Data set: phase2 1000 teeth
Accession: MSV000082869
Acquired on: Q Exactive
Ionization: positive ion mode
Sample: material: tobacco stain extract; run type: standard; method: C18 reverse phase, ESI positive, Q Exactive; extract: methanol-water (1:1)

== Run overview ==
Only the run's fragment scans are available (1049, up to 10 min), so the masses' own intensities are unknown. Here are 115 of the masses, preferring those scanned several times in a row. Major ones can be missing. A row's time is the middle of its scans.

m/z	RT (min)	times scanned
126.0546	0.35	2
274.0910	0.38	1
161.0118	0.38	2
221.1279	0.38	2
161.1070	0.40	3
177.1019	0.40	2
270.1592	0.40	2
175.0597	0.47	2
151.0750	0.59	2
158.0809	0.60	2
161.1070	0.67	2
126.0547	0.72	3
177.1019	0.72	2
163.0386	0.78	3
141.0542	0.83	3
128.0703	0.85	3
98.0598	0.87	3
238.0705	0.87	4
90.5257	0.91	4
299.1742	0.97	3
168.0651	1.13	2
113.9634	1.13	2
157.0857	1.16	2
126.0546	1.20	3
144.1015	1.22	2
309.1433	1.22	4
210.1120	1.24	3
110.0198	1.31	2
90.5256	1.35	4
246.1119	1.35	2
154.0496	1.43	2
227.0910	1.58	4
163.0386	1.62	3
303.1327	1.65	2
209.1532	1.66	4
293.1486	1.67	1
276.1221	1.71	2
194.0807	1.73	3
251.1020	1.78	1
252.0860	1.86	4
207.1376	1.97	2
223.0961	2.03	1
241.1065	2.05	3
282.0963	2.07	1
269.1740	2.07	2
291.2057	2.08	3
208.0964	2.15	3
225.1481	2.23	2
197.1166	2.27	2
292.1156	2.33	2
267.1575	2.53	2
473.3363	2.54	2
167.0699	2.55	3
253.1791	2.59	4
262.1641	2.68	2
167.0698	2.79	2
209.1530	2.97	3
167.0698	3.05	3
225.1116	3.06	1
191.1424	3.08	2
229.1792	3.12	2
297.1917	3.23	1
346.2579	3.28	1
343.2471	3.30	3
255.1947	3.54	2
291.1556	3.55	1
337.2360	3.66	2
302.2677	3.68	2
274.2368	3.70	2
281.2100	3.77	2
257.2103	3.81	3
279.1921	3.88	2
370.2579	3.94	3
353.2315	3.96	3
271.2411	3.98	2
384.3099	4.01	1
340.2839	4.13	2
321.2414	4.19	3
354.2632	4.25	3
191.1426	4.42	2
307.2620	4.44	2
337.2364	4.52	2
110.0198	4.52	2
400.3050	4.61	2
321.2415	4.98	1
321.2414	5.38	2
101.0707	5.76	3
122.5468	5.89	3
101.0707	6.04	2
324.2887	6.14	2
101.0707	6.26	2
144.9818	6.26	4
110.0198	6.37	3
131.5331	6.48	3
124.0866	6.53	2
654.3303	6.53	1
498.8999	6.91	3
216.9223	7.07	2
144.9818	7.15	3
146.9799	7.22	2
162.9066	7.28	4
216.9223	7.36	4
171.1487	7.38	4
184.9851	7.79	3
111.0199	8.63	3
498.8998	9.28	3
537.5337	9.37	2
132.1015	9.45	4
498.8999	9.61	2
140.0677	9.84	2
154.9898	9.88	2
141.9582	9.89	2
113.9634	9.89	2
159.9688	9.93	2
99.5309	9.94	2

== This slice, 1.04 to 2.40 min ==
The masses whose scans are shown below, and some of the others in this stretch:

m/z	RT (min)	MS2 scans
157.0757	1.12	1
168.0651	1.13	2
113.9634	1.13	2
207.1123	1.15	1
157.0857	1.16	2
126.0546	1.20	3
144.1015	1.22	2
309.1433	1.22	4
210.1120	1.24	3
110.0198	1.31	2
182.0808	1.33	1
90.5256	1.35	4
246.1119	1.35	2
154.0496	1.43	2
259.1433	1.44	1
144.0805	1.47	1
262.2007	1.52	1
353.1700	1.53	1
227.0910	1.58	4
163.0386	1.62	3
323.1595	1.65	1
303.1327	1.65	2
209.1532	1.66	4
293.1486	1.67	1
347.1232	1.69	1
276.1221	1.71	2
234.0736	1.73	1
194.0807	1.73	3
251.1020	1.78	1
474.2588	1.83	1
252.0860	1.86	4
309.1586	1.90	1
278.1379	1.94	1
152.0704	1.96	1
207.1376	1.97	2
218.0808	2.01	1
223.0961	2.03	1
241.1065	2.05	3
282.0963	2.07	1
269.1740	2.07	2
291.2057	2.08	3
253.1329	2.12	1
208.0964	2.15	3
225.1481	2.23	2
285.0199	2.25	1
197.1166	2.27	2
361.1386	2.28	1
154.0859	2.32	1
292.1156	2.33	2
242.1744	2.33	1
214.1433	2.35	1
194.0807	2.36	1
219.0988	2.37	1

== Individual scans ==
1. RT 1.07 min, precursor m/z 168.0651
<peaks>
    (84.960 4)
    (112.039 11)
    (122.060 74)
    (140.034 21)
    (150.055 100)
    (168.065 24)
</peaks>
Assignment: Ion C8H10NO3+, likely [M+H]+ of C8H9NO3; structure open.
Annotated peaks:
  112.039 C5H6NO2+
  122.060 C7H8NO+
  140.034 C6H6NO3+
  150.055 C8H8NO2+
  168.065 C8H10NO3+ precursor

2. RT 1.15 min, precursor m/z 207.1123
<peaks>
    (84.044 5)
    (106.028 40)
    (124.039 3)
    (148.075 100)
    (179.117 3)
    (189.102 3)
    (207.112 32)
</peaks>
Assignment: Ion C11H15N2O2+, likely [M+H]+ of C11H14N2O2; structure open. Class: Organooxygen compounds.
Annotated peaks:
  84.044 C4H6NO+
  106.028 C6H4NO+
  148.075 C9H10NO+
  207.112 C11H15N2O2+ precursor
Ranked candidates for C11H14N2O2 [M+H]+:
  N-methyl-N-(4-oxo-4-pyridin-3-ylbutyl)formamide, CN(C=O)CCCC(=O)c1cccnc1, p=0.44
  other, p=0.56

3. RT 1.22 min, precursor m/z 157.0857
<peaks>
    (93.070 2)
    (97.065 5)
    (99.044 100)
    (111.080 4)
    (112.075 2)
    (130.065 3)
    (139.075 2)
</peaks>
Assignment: Ion formula C8H13O3+; adduct and structure open.
Annotated peaks:
  97.065 C6H9O+
  99.044 C5H7O2+
  111.080 C7H11O+

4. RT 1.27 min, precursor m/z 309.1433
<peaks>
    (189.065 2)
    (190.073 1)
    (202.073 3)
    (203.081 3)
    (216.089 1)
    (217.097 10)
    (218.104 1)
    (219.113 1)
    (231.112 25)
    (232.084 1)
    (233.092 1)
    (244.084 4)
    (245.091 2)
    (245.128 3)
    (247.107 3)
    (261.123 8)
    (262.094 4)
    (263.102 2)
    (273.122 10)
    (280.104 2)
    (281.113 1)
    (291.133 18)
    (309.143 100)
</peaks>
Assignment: Ion C15H21N2O5+, likely [M+H]+ of C15H20N2O5; structure open.
Annotated peaks:
  189.065 C10H9N2O2+
  202.073 C11H10N2O2+•
  203.081 C11H11N2O2+
  217.097 C12H13N2O2+
  231.112 C13H15N2O2+
  244.084 C13H12N2O3+•
  245.091 C13H13N2O3+
  245.128 C14H17N2O2+
  247.107 C13H15N2O3+
  261.123 C14H17N2O3+
  262.094 C13H14N2O4+•
  263.102 C13H15N2O4+
  273.122 C15H17N2O3+
  291.133 C15H19N2O4+
  309.143 C15H21N2O5+ precursor

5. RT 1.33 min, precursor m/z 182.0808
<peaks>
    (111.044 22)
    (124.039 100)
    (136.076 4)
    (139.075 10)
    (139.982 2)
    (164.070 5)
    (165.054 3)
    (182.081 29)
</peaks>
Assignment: Ion C9H12NO3+, likely [M+H]+ of C9H11NO3; structure open. Class: Pyridines and derivatives.
Annotated peaks:
  111.044 C6H7O2+
  124.039 C6H6NO2+
  139.075 C8H11O2+
  164.070 C9H10NO2+
  182.081 C9H12NO3+ precursor

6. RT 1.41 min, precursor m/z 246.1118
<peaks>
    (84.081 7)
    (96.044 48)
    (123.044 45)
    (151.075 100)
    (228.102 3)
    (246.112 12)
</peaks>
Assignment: Ion formula C14H16NO3+; adduct and structure open.
Annotated peaks:
  84.081 C5H10N+
  96.044 C5H6NO+
  123.044 C7H7O2+
  151.075 C9H11O2+
  246.112 C14H16NO3+ precursor

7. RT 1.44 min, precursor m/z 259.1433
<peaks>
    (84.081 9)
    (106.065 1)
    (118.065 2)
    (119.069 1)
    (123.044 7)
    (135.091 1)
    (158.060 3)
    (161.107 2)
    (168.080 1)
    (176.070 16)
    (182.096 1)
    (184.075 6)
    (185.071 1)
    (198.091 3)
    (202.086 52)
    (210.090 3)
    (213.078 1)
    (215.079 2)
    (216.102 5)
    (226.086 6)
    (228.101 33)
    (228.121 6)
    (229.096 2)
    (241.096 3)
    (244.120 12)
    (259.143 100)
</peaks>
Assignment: Ion C15H19N2O2+, likely [M+H]+ of C15H18N2O2; structure open.
Annotated peaks:
  84.081 C5H10N+
  118.065 C8H8N+
  123.044 C7H7O2+
  158.060 C10H8NO+
  161.107 C10H13N2+
  176.070 C10H10NO2+
  184.075 C12H10NO+
  198.091 C13H12NO+
  202.086 C12H12NO2+
  210.090 C14H12NO+
  216.102 C13H14NO2+
  228.101 C14H14NO2+
  244.120 C14H16N2O2+•
  259.143 C15H19N2O2+ precursor

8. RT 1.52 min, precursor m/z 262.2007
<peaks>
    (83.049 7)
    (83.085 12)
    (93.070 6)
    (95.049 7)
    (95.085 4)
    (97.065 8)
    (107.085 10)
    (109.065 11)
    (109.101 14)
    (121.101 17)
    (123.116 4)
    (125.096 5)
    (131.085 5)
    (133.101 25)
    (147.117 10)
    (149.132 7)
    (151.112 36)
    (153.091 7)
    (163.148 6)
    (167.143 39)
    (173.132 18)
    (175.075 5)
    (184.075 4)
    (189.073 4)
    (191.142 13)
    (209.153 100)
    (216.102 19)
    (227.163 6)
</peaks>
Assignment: Ion C13H28NO4+, likely [M+NH4]+ of C13H24O4; structure open.
Annotated peaks:
  83.049 C5H7O+
  83.085 C6H11+
  93.070 C7H9+
  95.049 C6H7O+
  95.085 C7H11+
  97.065 C6H9O+
  107.085 C8H11+
  109.065 C7H9O+
  109.101 C8H13+
  121.101 C9H13+
  123.116 C9H15+
  125.096 C8H13O+
  131.085 C10H11+
  133.101 C10H13+
  147.117 C11H15+
  149.132 C11H17+
  151.112 C10H15O+
  163.148 C12H19+
  167.143 C11H19O+
  173.132 C13H17+
  191.142 C13H19O+
  209.153 C13H21O2+
  227.163 C13H23O3+

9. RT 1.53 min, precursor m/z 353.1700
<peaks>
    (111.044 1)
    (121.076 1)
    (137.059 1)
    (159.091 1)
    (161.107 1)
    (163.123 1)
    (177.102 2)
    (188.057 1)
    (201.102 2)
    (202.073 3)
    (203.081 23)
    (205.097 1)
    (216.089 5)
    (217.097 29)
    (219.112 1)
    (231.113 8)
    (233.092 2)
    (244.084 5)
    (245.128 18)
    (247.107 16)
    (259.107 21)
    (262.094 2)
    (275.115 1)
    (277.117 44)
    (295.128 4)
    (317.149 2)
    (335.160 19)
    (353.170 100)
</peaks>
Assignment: Tentative composition C17H25N2O6+.
Annotated peaks:
  177.102 C10H13N2O+
  203.081 C11H11N2O2+
  216.089 C12H12N2O2+•
  217.097 C12H13N2O2+
  231.113 C13H15N2O2+
  233.092 C12H13N2O3+
  245.128 C14H17N2O2+
  247.107 C13H15N2O3+
  259.107 C14H15N2O3+
  277.117 C14H17N2O4+
  295.128 C14H19N2O5+
  335.160 C17H23N2O5+
  353.170 C17H25N2O6+ precursor

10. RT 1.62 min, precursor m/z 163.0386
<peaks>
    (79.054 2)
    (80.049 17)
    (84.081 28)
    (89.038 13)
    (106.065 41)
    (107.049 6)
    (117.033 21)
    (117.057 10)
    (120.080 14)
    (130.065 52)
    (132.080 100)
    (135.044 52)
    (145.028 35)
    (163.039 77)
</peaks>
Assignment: Precursor loses H2O to 145.028, CO to 135.044, CH2O2 to 117.033, C2H2O3 to 89.038. Fragments with one fitting formula: 107.049 C7H7O+, 89.038 C7H5+, 84.081 C5H10N+. No confident formula. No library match.

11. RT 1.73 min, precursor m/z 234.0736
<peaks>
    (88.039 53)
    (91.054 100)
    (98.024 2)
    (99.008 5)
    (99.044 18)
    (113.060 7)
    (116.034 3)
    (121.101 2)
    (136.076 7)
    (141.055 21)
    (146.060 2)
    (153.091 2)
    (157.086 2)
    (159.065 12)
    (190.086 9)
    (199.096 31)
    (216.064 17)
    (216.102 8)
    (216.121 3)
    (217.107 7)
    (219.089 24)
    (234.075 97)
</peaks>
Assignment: Ion C10H13NNaO4+, likely [M+Na]+ of C10H13NO4; structure open. Another ion of the same compound would help confirm this.
Annotated peaks:
  88.039 C3H6NO2+
  91.054 C7H7+
  99.008 C4H3O3+
  99.044 C5H7O2+
  113.060 C6H9O2+
  136.076 C8H10NO+
  141.055 C7H9O3+
  159.065 C7H11O4+
  234.075 C10H13NNaO4+ precursor

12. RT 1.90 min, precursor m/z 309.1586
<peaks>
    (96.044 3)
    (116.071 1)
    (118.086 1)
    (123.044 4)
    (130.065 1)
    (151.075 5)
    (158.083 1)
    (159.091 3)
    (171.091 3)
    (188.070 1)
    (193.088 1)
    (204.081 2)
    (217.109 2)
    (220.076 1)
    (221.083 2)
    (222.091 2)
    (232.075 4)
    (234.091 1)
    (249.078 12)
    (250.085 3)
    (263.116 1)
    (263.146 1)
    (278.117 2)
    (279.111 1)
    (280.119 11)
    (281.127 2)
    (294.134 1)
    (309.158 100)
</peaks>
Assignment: Ion C19H21N2O2+, likely [M+H]+ of C19H20N2O2; structure open.
Annotated peaks:
  96.044 C5H6NO+
  116.071 C5H10NO2+
  118.086 C5H12NO2+
  123.044 C7H7O2+
  130.065 C9H8N+
  151.075 C9H11O2+
  158.083 C10H10N2+•
  159.091 C10H11N2+
  171.091 C11H11N2+
  188.070 C11H10NO2+
  204.081 C15H10N+
  217.109 C13H15NO2+•
  220.076 C15H10NO+
  221.083 C15H11NO+•
  222.091 C15H12NO+
  232.075 C16H10NO+
  234.091 C16H12NO+
  249.078 C16H11NO2+•
  250.085 C16H12NO2+
  263.116 C17H15N2O+
  278.117 C18H16NO2+
  280.119 C17H16N2O2+•
  281.127 C17H17N2O2+
  309.158 C19H21N2O2+ precursor

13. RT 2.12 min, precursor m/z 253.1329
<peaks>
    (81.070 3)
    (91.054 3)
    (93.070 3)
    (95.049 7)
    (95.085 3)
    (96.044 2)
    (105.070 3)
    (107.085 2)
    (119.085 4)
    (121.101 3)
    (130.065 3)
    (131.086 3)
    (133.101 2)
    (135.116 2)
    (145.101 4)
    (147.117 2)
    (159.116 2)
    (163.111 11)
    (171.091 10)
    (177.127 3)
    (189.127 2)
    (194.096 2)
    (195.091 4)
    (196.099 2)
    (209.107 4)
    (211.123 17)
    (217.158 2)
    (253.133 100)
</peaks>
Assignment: Ion C16H17N2O+, likely [M+H]+ of C16H16N2O; structure open.
Annotated peaks:
  81.070 C6H9+
  91.054 C7H7+
  93.070 C7H9+
  95.049 C6H7O+
  95.085 C7H11+
  96.044 C5H6NO+
  105.070 C8H9+
  107.085 C8H11+
  119.085 C9H11+
  121.101 C9H13+
  130.065 C9H8N+
  131.086 C10H11+
  133.101 C10H13+
  145.101 C11H13+
  159.116 C12H15+
  171.091 C11H11N2+
  194.096 C14H12N+
  195.091 C13H11N2+
  196.099 C13H12N2+•
  209.107 C14H13N2+
  211.123 C14H15N2+
  253.133 C16H17N2O+ precursor
Ranked candidates for C16H16N2O [M+H]+:
  1-(2-amino-5,6-dihydrobenzo[b][1]benzazepin-11-yl)ethanone, CC(=O)N1c2ccccc2CCc2ccc(N)cc21, p=0.21
  CC(=O)N1Cc2ccccc2CNc2ccccc21, p=0.03
  other, p=0.76

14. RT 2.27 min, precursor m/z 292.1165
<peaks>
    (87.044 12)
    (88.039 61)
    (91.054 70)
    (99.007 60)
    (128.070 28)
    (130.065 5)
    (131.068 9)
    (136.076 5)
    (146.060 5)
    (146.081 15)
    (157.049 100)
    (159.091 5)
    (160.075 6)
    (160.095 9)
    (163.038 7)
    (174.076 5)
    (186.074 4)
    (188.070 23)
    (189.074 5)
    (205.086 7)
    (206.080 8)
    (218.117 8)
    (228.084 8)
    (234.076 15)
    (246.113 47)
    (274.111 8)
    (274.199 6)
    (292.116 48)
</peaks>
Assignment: Candidate ion formulas, none certain: C15H18NO5+, score 0.64. The first would be C15H17NO5 as [M+H]+. If C15H18NO5+: assigned ions: 234.076 C12H12NO4+, 218.117 C13H16NO2+, 206.080 C11H12NO3+, 205.086 C12H13O3+, 188.070 C11H10NO2+, 174.076 C7H12NO4+, 163.038 C9H7O3+, 160.075 C10H10NO+, 157.049 C7H9O4+, 146.081 C6H12NO3+, 146.060 C9H8NO+, 136.076 C8H10NO+, 130.065 C9H8N+, 128.070 C6H10NO2+, 99.007 C4H3O3+, 91.054 C7H7+, 88.039 C3H6NO2+, 87.044 C4H7O2+. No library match.

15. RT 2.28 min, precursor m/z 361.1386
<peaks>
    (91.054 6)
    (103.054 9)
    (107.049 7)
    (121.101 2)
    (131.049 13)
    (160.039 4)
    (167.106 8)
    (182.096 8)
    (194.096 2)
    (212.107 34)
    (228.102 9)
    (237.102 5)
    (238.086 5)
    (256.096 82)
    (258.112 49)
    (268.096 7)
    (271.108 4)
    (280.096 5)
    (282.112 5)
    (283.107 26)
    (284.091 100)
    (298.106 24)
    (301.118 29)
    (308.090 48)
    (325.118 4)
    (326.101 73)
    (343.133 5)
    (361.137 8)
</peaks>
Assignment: Precursor loses H2O + NH3 to 326.101, C2H4O2 to 301.118. Candidate ion formulas, none certain: C18H21N2O6+, score 0.88. The first would be C18H20N2O6 as [M+H]+. If C18H21N2O6+: peaks explained: 326.101 C18H16NO5+, 308.090 C18H14NO4+, 301.118 C16H17N2O4+, 298.106 C17H16NO4+, 284.091 C16H14NO4+, 283.107 C16H15N2O3+, 282.112 C17H16NO3+, 280.096 C17H14NO3+, 268.096 C16H14NO3+, 258.112 C15H16NO3+, 256.096 C15H14NO3+, 238.086 C15H12NO2+, 237.102 C15H13N2O+, 228.102 C14H14NO2+, 212.107 C14H14NO+, 182.096 C13H12N+, 167.106 C10H15O2+, 131.049 C9H7O+, 107.049 C7H7O+, 103.054 C8H7+, 91.054 C7H7+. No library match.

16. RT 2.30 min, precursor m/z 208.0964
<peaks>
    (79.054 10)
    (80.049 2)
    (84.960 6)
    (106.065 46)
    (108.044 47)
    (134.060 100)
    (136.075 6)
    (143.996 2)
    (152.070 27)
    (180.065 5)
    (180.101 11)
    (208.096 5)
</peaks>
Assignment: Ion formula C11H14NO3+; adduct and structure open.
Annotated peaks:
  79.054 C6H7+
  106.065 C7H8N+
  108.044 C6H6NO+
  134.060 C8H8NO+
  136.075 C8H10NO+
  152.070 C8H10NO2+
  180.065 C9H10NO3+
  180.101 C10H14NO2+
  208.096 C11H14NO3+ precursor

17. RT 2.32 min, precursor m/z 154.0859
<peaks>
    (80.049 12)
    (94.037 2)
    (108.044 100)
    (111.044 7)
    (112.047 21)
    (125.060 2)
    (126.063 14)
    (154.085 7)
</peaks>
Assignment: Ion C8H12NO2+, likely [M+H]+ of C8H11NO2; structure open.
Annotated peaks:
  80.049 C5H6N+
  108.044 C6H6NO+
  111.044 C6H7O2+
  154.085 C8H12NO2+ precursor
Ranked candidates for C8H11NO2 [M+H]+:
  5-(ethoxymethyl)-1H-pyrrole-2-carbaldehyde, CCOCc1ccc(C=O)[nH]1, p=0.10
  other, p=0.90

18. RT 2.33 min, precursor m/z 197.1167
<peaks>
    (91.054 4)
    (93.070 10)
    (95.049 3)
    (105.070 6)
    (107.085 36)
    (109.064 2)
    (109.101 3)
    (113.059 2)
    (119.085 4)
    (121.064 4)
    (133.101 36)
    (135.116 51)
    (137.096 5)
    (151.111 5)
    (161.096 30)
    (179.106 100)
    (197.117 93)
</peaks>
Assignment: Loliolide, C11H16O3, [M+H]+, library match (level 2). SMILES C1C(O)CC2(C)OC(=O)C=C2C1(C)C. Belongs to Benzofurans.
Annotated peaks:
  91.054 C7H7+
  93.070 C7H9+
  95.049 C6H7O+
  105.070 C8H9+
  107.085 C8H11+
  109.064 C7H9O+
  109.101 C8H13+
  113.059 C6H9O2+
  119.085 C9H11+
  121.064 C8H9O+
  133.101 C10H13+
  135.116 C10H15+
  137.096 C9H13O+
  151.111 C10H15O+
  161.096 C11H13O+
  179.106 C11H15O2+
  197.117 C11H17O3+ precursor

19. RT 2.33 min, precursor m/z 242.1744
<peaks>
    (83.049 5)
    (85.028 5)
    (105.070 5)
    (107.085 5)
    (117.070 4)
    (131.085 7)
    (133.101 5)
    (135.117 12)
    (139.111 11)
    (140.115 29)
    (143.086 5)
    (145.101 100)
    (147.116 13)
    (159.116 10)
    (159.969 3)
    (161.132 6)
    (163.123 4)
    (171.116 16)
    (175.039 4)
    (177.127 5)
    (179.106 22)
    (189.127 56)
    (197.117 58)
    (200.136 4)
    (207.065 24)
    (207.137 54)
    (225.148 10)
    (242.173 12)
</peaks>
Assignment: Ion formula C13H24NO3+; adduct and structure open.
Annotated peaks:
  83.049 C5H7O+
  85.028 C4H5O2+
  105.070 C8H9+
  107.085 C8H11+
  131.085 C10H11+
  133.101 C10H13+
  135.117 C10H15+
  139.111 C9H15O+
  143.086 C11H11+
  145.101 C11H13+
  147.116 C11H15+
  159.116 C12H15+
  161.132 C12H17+
  171.116 C13H15+
  177.127 C12H17O+
  179.106 C11H15O2+
  189.127 C13H17O+
  197.117 C11H17O3+
  207.137 C13H19O2+
  225.148 C13H21O3+
  242.173 C13H24NO3+ precursor

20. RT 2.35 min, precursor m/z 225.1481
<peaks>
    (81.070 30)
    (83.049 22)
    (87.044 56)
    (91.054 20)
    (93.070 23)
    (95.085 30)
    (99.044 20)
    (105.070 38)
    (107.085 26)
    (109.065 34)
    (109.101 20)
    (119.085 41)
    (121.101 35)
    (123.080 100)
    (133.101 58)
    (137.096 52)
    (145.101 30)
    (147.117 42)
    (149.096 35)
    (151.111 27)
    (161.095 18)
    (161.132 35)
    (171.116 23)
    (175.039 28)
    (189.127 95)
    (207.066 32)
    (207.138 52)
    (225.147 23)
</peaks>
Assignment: Ion formula C13H21O3+; adduct and structure open.
Annotated peaks:
  81.070 C6H9+
  83.049 C5H7O+
  87.044 C4H7O2+
  91.054 C7H7+
  93.070 C7H9+
  95.085 C7H11+
  99.044 C5H7O2+
  105.070 C8H9+
  107.085 C8H11+
  109.065 C7H9O+
  109.101 C8H13+
  119.085 C9H11+
  121.101 C9H13+
  123.080 C8H11O+
  133.101 C10H13+
  137.096 C9H13O+
  145.101 C11H13+
  147.117 C11H15+
  149.096 C10H13O+
  151.111 C10H15O+
  161.095 C11H13O+
  161.132 C12H17+
  171.116 C13H15+
  189.127 C13H17O+
  207.138 C13H19O2+
  225.147 C13H21O3+ precursor

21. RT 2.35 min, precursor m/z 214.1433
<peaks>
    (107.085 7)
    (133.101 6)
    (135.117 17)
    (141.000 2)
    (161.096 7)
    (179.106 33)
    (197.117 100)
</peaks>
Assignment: Likely Loliolide, CC1(C)CC(O)CC2(C)OC(=O)C=C12 (C11H16O3, [M+NH4]+).
Annotated peaks:
  107.085 C8H11+
  133.101 C10H13+
  135.117 C10H15+
  161.096 C11H13O+
  179.106 C11H15O2+
  197.117 C11H17O3+
Ranked candidates for C11H16O3 [M+NH4]+:
  Loliolide, CC1(C)CC(O)CC2(C)OC(=O)C=C12, p=0.77
  8-hydroxy-5,5-dimethyl-4-oxatricyclo[5.2.1.02,6]decan-3-one, CC1(C)OC(=O)C2C3CC(O)C(C3)C21, p=0.07
  other, p=0.16

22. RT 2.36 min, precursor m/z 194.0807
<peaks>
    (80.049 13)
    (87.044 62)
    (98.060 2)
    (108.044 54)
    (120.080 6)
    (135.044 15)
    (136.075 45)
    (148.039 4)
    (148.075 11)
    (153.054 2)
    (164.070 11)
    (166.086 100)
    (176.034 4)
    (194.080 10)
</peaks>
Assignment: Ion formula C10H12NO3+; adduct and structure open.
Annotated peaks:
  80.049 C5H6N+
  87.044 C4H7O2+
  108.044 C6H6NO+
  120.080 C8H10N+
  135.044 C8H7O2+
  136.075 C8H10NO+
  148.039 C8H6NO2+
  148.075 C9H10NO+
  164.070 C9H10NO2+
  166.086 C9H12NO2+
  194.080 C10H12NO3+ precursor
Ranked candidates:
  4-[2-formyl-5-(hydroxymethyl)pyrrol-1-yl]butanoic acid, O=Cc1ccc(CO)n1CCCC(=O)O as [M+H-H2O]+, p=0.30
  CCC1C(=O)OCc2ccc(C=O)n21 as [M+H]+, p=0.09
  other, p=0.61

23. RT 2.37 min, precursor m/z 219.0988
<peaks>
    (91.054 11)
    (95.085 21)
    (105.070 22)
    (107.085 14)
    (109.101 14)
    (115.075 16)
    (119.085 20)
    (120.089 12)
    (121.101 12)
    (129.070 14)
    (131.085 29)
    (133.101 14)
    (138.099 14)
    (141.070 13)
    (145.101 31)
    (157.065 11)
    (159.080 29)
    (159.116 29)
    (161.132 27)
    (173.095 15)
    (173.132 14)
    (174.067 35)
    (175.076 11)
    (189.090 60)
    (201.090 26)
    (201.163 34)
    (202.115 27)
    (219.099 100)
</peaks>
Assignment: Appears at about the same time as scan 21, and together they fit one molecule, C11H16O3, as [M+NH4]+ there and [M+Na]+ here. The ion is then C11H16NaO3+.

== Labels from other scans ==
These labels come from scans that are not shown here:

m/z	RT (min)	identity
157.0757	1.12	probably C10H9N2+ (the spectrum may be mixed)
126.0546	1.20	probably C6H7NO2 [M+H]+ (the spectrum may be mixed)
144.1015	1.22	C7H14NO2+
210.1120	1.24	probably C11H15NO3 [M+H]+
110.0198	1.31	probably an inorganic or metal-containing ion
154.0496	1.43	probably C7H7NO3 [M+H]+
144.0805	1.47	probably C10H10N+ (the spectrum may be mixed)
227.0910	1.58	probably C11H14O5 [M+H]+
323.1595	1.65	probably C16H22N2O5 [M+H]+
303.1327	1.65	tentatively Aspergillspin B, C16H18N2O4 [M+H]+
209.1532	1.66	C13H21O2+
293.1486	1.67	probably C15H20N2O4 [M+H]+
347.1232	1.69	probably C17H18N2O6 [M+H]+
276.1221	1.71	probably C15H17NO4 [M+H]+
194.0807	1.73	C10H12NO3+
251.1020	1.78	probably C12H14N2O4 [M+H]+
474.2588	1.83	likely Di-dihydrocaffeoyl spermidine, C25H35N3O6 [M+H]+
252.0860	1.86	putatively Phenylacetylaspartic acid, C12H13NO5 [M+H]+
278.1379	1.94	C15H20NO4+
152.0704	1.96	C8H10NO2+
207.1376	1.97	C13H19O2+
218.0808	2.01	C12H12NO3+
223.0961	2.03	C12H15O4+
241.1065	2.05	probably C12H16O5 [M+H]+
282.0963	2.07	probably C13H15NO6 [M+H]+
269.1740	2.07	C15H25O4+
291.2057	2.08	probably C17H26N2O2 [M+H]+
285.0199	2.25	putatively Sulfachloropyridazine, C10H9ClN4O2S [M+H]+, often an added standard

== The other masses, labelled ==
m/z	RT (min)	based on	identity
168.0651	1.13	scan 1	probably C8H9NO3 [M+H]+
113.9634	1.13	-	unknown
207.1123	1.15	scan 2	probably C11H14N2O2 [M+H]+
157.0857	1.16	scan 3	C8H13O3+
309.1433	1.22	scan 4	probably C15H20N2O5 [M+H]+
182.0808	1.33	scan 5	probably C9H11NO3 [M+H]+
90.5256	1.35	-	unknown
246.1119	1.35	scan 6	C14H16NO3+
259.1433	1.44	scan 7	probably C15H18N2O2 [M+H]+
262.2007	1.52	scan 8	probably C13H24O4 [M+NH4]+
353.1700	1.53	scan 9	tentatively C17H25N2O6+
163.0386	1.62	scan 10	unknown
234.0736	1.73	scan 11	probably C10H13NO4 [M+Na]+
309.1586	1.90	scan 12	probably C19H20N2O2 [M+H]+
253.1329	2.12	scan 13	probably C16H16N2O [M+H]+
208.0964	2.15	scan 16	C11H14NO3+
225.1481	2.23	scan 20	C13H21O3+
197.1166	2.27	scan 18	putatively Loliolide, C11H16O3 [M+H]+
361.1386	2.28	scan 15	unknown
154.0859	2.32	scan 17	probably C8H11NO2 [M+H]+
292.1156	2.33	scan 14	unknown
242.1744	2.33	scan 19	C13H24NO3+
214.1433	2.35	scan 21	likely Loliolide, C11H16O3 [M+NH4]+
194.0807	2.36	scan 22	C10H12NO3+
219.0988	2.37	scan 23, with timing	probably [M+Na]+ of the molecule that gives 214.1433 (likely Loliolide)

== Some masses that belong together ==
- At 2.35 min, 2 masses probably come from one molecule, likely Loliolide (C11H16O3): 214.1433 [M+NH4]+ and 219.0988 [M+Na]+.